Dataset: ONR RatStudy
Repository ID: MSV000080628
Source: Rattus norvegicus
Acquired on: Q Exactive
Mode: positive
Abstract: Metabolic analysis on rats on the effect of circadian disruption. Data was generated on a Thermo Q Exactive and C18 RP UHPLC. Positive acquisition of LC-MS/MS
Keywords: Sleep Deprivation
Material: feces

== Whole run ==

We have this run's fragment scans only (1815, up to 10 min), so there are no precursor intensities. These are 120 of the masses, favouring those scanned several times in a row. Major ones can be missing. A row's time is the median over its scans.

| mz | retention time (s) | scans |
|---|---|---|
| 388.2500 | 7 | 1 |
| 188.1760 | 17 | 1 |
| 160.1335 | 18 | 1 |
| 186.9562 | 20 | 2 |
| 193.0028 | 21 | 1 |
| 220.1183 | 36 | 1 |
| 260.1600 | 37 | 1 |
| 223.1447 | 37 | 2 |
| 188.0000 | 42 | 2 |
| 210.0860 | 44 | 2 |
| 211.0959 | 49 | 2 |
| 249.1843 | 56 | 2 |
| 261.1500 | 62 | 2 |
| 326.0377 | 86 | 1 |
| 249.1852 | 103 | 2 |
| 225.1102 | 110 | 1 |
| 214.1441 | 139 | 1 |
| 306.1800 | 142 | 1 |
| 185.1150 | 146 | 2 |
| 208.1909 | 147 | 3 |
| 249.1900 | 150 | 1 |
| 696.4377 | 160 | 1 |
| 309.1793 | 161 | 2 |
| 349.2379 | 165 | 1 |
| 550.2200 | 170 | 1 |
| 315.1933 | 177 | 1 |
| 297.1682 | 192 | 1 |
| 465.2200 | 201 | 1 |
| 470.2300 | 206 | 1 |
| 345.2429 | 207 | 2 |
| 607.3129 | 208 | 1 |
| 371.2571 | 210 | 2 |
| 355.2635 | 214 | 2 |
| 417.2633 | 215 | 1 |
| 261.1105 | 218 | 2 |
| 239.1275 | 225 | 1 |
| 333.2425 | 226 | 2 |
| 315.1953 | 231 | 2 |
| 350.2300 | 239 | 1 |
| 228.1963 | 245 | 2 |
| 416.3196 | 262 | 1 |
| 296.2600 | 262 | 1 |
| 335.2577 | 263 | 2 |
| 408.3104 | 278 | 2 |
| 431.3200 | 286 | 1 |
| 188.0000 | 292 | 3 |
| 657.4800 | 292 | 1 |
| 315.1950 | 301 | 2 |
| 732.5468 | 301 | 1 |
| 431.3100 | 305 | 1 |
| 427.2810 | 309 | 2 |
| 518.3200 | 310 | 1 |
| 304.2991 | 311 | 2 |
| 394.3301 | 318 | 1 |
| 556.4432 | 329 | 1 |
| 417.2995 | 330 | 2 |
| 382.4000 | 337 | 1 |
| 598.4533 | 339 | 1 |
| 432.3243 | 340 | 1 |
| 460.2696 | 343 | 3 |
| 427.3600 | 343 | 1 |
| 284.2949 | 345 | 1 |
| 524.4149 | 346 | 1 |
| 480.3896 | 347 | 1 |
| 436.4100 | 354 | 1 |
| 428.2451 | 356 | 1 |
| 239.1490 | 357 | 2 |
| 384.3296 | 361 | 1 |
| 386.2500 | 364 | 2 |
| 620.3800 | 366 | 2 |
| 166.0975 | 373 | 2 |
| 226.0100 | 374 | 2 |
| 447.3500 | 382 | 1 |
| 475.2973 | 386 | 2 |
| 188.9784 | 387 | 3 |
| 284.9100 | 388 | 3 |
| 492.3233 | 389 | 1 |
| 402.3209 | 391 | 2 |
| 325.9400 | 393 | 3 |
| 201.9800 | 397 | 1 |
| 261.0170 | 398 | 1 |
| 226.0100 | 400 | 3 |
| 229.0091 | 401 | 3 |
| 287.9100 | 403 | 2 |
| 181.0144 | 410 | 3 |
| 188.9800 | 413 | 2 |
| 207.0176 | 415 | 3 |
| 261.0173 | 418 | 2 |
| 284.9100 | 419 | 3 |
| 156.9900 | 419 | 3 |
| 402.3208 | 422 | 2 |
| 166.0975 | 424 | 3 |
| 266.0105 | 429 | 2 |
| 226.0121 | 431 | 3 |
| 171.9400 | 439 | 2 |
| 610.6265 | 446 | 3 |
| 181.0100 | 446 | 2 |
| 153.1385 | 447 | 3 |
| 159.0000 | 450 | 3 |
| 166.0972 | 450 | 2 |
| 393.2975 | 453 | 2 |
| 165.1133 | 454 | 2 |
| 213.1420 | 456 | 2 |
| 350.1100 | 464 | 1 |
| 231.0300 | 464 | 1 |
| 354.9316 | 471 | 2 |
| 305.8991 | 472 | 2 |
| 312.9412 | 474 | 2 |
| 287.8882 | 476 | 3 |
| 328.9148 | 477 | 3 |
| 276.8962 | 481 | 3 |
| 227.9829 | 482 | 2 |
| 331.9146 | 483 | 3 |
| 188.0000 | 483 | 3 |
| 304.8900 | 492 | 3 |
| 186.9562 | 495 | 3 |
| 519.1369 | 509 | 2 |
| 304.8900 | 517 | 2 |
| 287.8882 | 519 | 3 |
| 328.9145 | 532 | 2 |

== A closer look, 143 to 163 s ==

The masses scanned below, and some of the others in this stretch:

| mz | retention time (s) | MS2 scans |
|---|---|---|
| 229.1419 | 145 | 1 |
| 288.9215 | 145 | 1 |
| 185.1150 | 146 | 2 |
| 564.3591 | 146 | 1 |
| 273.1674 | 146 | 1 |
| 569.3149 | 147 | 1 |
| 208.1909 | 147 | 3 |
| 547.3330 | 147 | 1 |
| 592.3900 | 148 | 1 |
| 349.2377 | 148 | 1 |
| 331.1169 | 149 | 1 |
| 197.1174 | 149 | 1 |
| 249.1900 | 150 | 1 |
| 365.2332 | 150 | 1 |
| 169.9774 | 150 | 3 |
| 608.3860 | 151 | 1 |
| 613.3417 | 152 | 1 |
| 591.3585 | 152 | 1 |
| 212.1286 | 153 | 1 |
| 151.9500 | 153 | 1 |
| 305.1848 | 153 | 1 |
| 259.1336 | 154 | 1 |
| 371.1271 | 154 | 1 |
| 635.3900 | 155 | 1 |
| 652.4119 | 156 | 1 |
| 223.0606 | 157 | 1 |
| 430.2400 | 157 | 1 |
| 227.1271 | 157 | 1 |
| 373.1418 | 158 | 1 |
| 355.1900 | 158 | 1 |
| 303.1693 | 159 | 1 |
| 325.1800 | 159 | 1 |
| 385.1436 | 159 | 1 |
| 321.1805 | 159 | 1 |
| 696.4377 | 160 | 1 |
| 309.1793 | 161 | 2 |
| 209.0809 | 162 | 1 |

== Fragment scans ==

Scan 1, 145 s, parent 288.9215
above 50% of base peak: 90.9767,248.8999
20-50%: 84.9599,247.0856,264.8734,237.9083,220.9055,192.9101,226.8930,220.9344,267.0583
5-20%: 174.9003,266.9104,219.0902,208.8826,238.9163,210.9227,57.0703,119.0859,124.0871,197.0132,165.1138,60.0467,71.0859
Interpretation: Reads as inorganic or metal-containing ion. Estimated probability 0.80.

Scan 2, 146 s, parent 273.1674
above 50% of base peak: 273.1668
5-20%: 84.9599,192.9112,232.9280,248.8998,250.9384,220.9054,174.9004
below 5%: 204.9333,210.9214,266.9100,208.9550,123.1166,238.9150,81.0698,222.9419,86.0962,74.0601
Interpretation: Reads as inorganic or metal-containing ion. Estimated probability 0.80.

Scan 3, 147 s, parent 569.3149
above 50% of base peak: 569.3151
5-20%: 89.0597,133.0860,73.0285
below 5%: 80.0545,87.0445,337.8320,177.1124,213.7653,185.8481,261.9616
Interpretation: [M+Na]+ of C24H50O13, probably dodecaethylene glycol, OCCOCCOCCOCCOCCOCCOCCOCCOCCOCCOCCOCCO. Estimated probability 0.78. Class: Organooxygen compounds. Another ion of the same compound would help confirm this.
Peak formulas, by exact mass:
73.0285 C3H5O2+
87.0445 C4H7O2+
89.0597 C4H9O2+
133.0860 C6H13O3+
177.1124 C8H17O4+
569.3151 precursor

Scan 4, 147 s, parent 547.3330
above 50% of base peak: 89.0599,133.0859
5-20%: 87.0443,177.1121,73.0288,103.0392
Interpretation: Appears at about the same time as scan 3, and together they fit one molecule, C24H50O13, as [M+Na]+ there and [M+H]+ here. [M+H]+ of C24H50O13, probably dodecaethylene glycol, OCCOCCOCCOCCOCCOCCOCCOCCOCCOCCOCCOCCO. Estimated probability 0.83. Class: Organooxygen compounds.
Chance of each structure for C24H50O13 [M+H]+:
dodecaethylene glycol, OCCOCCOCCOCCOCCOCCOCCOCCOCCOCCOCCOCCO (0.83)
something else (0.17)
Peak formulas, by exact mass:
73.0288 C3H5O2+
87.0443 C4H7O2+
89.0599 C4H9O2+
103.0392 C4H7O3+
133.0859 C6H13O3+
177.1121 C8H17O4+

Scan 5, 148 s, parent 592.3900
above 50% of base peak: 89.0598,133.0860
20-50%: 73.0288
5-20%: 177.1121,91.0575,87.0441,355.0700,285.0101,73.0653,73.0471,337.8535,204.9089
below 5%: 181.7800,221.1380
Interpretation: Likely formula C26H54O13 ([M+NH4]+, ion C26H58NO13+). Estimated probability 0.72. Class: Organooxygen compounds. This scan alone may not settle the call.
Peak formulas, by exact mass:
73.0288 C3H5O2+
73.0653 C4H9O+
87.0441 C4H7O2+
89.0598 C4H9O2+
133.0860 C6H13O3+
177.1121 C8H17O4+
221.1380 C10H21O5+

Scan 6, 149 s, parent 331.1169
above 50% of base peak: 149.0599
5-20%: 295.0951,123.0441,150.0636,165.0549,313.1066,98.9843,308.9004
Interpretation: Likely formula C18H18O6 ([M+H]+, ion C18H19O6+). Estimated probability 0.98. Class: Furanoid lignans.
Chance of each structure for C18H18O6 [M+H]+:
3,4-bis[(3,4-dihydroxyphenyl)methyl]oxolan-2-one, O=C1OCC(Cc2ccc(O)c(O)c2)C1Cc1ccc(O)c(O)c1 (0.13)
O=C1OCC(Cc2cc(O)cc(O)c2)C1Cc1cc(O)cc(O)c1 (in silico) (0.06)
something else (0.81)
Peak formulas, by exact mass:
123.0441 C7H7O2+
149.0599 C9H9O2+
165.0549 C9H9O3+
295.0951 C18H15O4+ loss of 2 H2O
313.1066 C18H17O5+ loss of H2O

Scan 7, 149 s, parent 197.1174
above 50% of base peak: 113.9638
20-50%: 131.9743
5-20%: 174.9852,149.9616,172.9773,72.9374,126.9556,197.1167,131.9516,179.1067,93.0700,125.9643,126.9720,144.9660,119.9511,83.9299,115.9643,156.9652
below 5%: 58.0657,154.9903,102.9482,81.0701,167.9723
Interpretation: Composition C11H17O3+; not identified further. This scan alone may not settle the call. Much of the strong signal is not assigned to this ion.

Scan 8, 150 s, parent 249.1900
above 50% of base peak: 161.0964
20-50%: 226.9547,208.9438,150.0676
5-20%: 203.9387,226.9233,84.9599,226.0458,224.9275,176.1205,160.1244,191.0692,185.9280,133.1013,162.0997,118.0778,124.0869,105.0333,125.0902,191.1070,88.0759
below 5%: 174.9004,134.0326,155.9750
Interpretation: Unknown.

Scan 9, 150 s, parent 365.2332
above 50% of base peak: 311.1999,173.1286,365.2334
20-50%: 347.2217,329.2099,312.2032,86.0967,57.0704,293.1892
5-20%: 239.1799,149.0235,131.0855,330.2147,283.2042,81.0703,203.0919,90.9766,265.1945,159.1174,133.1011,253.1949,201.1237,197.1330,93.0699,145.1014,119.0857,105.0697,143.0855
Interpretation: Precursor loses H2O to 347.2217, 3 H2O to 311.1999. Low-mass fragments fit 159.1174 C12H15+, 145.1014 C11H13+, 143.0855 C11H11+, 133.1011 C10H13+, 131.0855 C10H11+, 119.0857 C9H11+, 105.0697 C8H9+, 93.0699 C7H9+, 86.0967 C5H12N+, 81.0703 C6H9+, 57.0704 C4H9+. Possible markers: 86.0967 (leucine or isoleucine immonium).

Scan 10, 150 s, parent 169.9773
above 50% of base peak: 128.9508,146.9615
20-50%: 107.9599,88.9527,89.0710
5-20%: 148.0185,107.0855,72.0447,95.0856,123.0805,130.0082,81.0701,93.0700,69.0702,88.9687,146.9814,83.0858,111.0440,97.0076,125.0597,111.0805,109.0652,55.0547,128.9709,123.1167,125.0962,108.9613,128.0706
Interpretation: Reads as metal adduct ion. Estimated probability 0.53.

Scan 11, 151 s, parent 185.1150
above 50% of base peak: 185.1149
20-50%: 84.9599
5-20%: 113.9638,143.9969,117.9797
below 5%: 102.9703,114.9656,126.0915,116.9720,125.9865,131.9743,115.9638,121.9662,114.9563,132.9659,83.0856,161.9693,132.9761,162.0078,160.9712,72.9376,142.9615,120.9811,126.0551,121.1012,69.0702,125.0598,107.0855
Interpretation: Reads as inorganic or metal-containing ion. This scan alone may not settle the call. Estimated probability 0.78.

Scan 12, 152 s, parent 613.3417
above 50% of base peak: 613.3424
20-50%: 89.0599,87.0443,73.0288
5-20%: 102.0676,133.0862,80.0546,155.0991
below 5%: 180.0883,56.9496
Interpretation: [M+Na]+ of C26H54O14: HO-PEG13-OH, OCCOCCOCCOCCOCCOCCOCCOCCOCCOCCOCCOCCOCCO. Estimated probability 0.90. Class: Organooxygen compounds. Another ion of the same compound would help confirm this.
Peak formulas, by exact mass:
73.0288 C3H5O2+
87.0443 C4H7O2+
89.0599 C4H9O2+
133.0862 C6H13O3+
613.3424 precursor

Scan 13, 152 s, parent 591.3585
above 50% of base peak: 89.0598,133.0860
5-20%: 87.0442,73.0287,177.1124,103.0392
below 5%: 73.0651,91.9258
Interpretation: Appears at about the same time as scan 12, and together they fit one molecule, C26H54O14, as [M+Na]+ there and [M+H]+ here. [M+H]+ of C26H54O14: HO-PEG13-OH, OCCOCCOCCOCCOCCOCCOCCOCCOCCOCCOCCOCCOCCO. Estimated probability 0.95. Class: Organooxygen compounds.
Chance of each structure for C26H54O14 [M+H]+:
HO-PEG13-OH, OCCOCCOCCOCCOCCOCCOCCOCCOCCOCCOCCOCCOCCO (0.95)
something else (0.05)
Peak formulas, by exact mass:
73.0287 C3H5O2+
73.0651 C4H9O+
87.0442 C4H7O2+
89.0598 C4H9O2+
103.0392 C4H7O3+
133.0860 C6H13O3+
177.1124 C8H17O4+

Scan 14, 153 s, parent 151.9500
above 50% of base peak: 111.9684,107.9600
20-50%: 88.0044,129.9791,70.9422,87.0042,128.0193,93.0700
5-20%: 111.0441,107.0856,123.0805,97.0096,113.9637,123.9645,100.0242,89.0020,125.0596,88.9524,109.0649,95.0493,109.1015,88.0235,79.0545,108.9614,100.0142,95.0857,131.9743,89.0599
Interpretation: Precursor loses CO2 to 107.9600.

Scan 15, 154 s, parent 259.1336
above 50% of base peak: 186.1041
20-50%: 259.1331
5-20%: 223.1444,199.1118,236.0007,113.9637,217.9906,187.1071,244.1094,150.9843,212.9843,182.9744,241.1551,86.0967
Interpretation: Likely formula C16H18O3 ([M+H]+, ion C16H19O3+). Estimated probability 0.77.
Peak formulas, by exact mass:
186.1041 C13H14O+•
199.1118 C14H15O+ loss of C2H4O2
244.1094 C15H16O3+•
259.1331 precursor

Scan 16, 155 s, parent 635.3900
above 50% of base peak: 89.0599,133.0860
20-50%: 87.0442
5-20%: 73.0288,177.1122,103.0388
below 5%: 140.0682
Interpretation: [M+H]+ of C28H58O15, probably HO-PEG14-OH, OCCOCCOCCOCCOCCOCCOCCOCCOCCOCCOCCOCCOCCOCCO. Estimated probability 0.81. Class: Organooxygen compounds.
Chance of each structure for C28H58O15 [M+H]+:
HO-PEG14-OH, OCCOCCOCCOCCOCCOCCOCCOCCOCCOCCOCCOCCOCCOCCO (0.81)
something else (0.19)
Peak formulas, by exact mass:
73.0288 C3H5O2+
87.0442 C4H7O2+
89.0599 C4H9O2+
103.0388 C4H7O3+
133.0860 C6H13O3+
177.1122 C8H17O4+

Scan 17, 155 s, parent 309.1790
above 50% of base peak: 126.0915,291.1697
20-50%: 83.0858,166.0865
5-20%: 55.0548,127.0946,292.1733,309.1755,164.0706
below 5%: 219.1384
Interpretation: Best ion formula, uncertain: C14H26N2NaO4+. The call may need more than this one scan. Estimated probability 0.56.
Peak formulas, by exact mass:
55.0548 C4H7+
83.0858 C6H11+
126.0915 C7H12NO+
164.0706 C9H10NO2+
166.0865 C9H12NO2+
219.1384 C14H19O2+
291.1697 C14H24N2NaO3+ loss of H2O
309.1755 precursor

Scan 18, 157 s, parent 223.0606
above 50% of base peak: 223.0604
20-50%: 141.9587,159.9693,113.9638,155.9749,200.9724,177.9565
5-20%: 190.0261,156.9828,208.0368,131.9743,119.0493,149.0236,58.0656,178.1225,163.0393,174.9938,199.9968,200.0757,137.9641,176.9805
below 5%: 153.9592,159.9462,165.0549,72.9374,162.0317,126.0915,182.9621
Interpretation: Composition C11H11O5+; not identified further. This scan alone may not settle the call. Much of the strong signal is not assigned to this ion.

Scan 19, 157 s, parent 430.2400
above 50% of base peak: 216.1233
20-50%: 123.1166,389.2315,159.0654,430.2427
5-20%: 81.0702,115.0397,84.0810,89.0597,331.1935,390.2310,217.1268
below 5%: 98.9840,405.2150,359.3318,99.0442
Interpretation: [M+H]+ of C21H35NO8, probably COC(=O)CCC(=O)OCCN1C(C)(C)CC(OC(=O)CCC(=O)OC)CC1(C)C. Estimated probability 0.75.
Chance of each structure for C21H35NO8 [M+H]+:
COC(=O)CCC(=O)OCCN1C(C)(C)CC(OC(=O)CCC(=O)OC)CC1(C)C (0.75)
something else (0.25)
Peak formulas, by exact mass:
81.0702 C6H9+
84.0810 C5H10N+ tetrahydropyridinium (piperidine type)
89.0597 C4H9O2+
99.0442 C5H7O2+
115.0397 C5H7O3+
123.1166 C9H15+
159.0654 C7H11O4+
216.1233 C10H18NO4+
430.2427 precursor

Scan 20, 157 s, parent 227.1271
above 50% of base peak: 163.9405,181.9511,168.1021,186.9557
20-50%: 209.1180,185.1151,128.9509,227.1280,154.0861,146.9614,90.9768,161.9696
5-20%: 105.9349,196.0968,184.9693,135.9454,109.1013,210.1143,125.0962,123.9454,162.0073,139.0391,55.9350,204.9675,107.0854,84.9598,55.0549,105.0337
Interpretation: Best ion formula, uncertain: C12H19O4+. This scan alone may not settle the call. Much of the strong signal is not assigned to this ion.

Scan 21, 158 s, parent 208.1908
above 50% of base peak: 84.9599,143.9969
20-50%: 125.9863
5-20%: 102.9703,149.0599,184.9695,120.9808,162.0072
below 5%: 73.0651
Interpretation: Best ion formula, uncertain: C10H26NO3+. The call may need more than this one scan. Much of the strong signal is not assigned to this ion.

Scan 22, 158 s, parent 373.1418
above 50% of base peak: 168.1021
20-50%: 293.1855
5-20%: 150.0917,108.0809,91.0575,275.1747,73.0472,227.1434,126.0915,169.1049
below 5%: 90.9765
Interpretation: Precursor loses SO3 to 293.1855. Low-mass fragments fit 150.0917 C9H12NO+, 108.0809 C7H10N+.

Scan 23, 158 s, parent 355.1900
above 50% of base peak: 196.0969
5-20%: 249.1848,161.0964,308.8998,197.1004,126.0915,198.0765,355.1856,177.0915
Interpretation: Best ion formula, uncertain: C20H28NaO4+. Another ion of the same compound would help confirm this. Much of the strong signal is not assigned to this ion.

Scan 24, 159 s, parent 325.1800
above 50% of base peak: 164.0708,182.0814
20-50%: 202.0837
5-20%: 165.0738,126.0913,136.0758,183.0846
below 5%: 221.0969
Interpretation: Best ion formula, uncertain: C19H26NaO3+. Another ion of the same compound would help confirm this. Much of the strong signal is not assigned to this ion.

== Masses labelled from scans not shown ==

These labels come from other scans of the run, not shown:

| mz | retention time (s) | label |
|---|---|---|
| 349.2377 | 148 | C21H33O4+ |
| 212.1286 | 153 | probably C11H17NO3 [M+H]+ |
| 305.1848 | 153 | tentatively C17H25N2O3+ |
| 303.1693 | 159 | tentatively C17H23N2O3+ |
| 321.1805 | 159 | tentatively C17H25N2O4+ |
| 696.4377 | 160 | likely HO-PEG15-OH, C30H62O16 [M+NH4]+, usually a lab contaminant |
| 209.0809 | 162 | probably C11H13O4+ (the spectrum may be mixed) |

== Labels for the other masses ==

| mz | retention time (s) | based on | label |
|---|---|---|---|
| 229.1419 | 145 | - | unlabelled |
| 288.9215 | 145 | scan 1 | probably an inorganic or metal-containing ion |
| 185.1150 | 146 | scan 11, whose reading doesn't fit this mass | unlabelled |
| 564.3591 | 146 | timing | probably [M+NH4]+ of the molecule that gives 547.3330 (likely dodecaethylene glycol), usually a lab contaminant |
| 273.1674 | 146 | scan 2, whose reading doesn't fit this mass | unlabelled |
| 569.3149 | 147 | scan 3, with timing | probably [M+Na]+ of the molecule that gives 547.3330 (likely dodecaethylene glycol), usually a lab contaminant |
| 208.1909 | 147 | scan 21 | tentatively C10H26NO3+ (the spectrum may be mixed) |
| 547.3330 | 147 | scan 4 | likely dodecaethylene glycol, C24H50O13 [M+H]+, usually a lab contaminant |
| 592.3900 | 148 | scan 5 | probably C26H54O13 [M+NH4]+, in a PEG-type series, so probably a contaminant |
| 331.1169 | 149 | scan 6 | probably C18H18O6 [M+H]+ |
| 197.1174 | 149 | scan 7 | probably C11H17O3+ (the spectrum may be mixed) |
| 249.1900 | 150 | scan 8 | unlabelled |
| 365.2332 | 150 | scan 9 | unlabelled |
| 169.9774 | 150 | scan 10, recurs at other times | probably a metal adduct ion (perhaps background, or a peak's tail) |
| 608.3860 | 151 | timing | probably [M+NH4]+ of the molecule that gives 591.3585 (HO-PEG13-OH), usually a lab contaminant |
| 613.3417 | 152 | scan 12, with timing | probably [M+Na]+ of the molecule that gives 591.3585 (HO-PEG13-OH), usually a lab contaminant |
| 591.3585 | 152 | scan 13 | HO-PEG13-OH, C26H54O14 [M+H]+, usually a lab contaminant |
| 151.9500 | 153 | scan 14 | unlabelled |
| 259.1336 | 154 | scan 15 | probably C16H18O3 [M+H]+ |
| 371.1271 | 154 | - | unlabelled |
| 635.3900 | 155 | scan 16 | likely HO-PEG14-OH, C28H58O15 [M+H]+, usually a lab contaminant |
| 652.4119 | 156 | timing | probably [M+NH4]+ of the molecule that gives 635.3900 (likely HO-PEG14-OH), usually a lab contaminant |
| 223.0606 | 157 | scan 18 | probably C11H11O5+ (the spectrum may be mixed) |
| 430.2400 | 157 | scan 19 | likely COC(=O)CCC(=O)OCCN1C(C)(C)CC(OC(=O)CCC(=O)OC)CC1(C)C, C21H35NO8 [M+H]+, usually a lab contaminant |
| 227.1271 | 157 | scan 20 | tentatively C12H19O4+ (the spectrum may be mixed) |
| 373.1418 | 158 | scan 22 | unlabelled |
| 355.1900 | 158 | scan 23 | tentatively C20H28NaO4+ (the spectrum may be mixed) |
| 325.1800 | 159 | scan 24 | tentatively C19H26NaO3+ (the spectrum may be mixed) |
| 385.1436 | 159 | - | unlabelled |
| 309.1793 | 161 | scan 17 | tentatively C14H26N2NaO4+ |

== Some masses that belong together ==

- At 147 s, 3 masses probably come from one molecule, likely dodecaethylene glycol (C24H50O13), usually a lab contaminant: 547.3330 [M+H]+, 569.3149 [M+Na]+ and 564.3591 [M+NH4]+.
- At 152 s, 3 masses probably come from one molecule, HO-PEG13-OH (C26H54O14), usually a lab contaminant: 591.3585 [M+H]+, 613.3417 [M+Na]+ and 608.3860 [M+NH4]+.
- At 155 s, 2 masses probably come from one molecule, likely HO-PEG14-OH (C28H58O15), usually a lab contaminant: 635.3900 [M+H]+ and 652.4119 [M+NH4]+.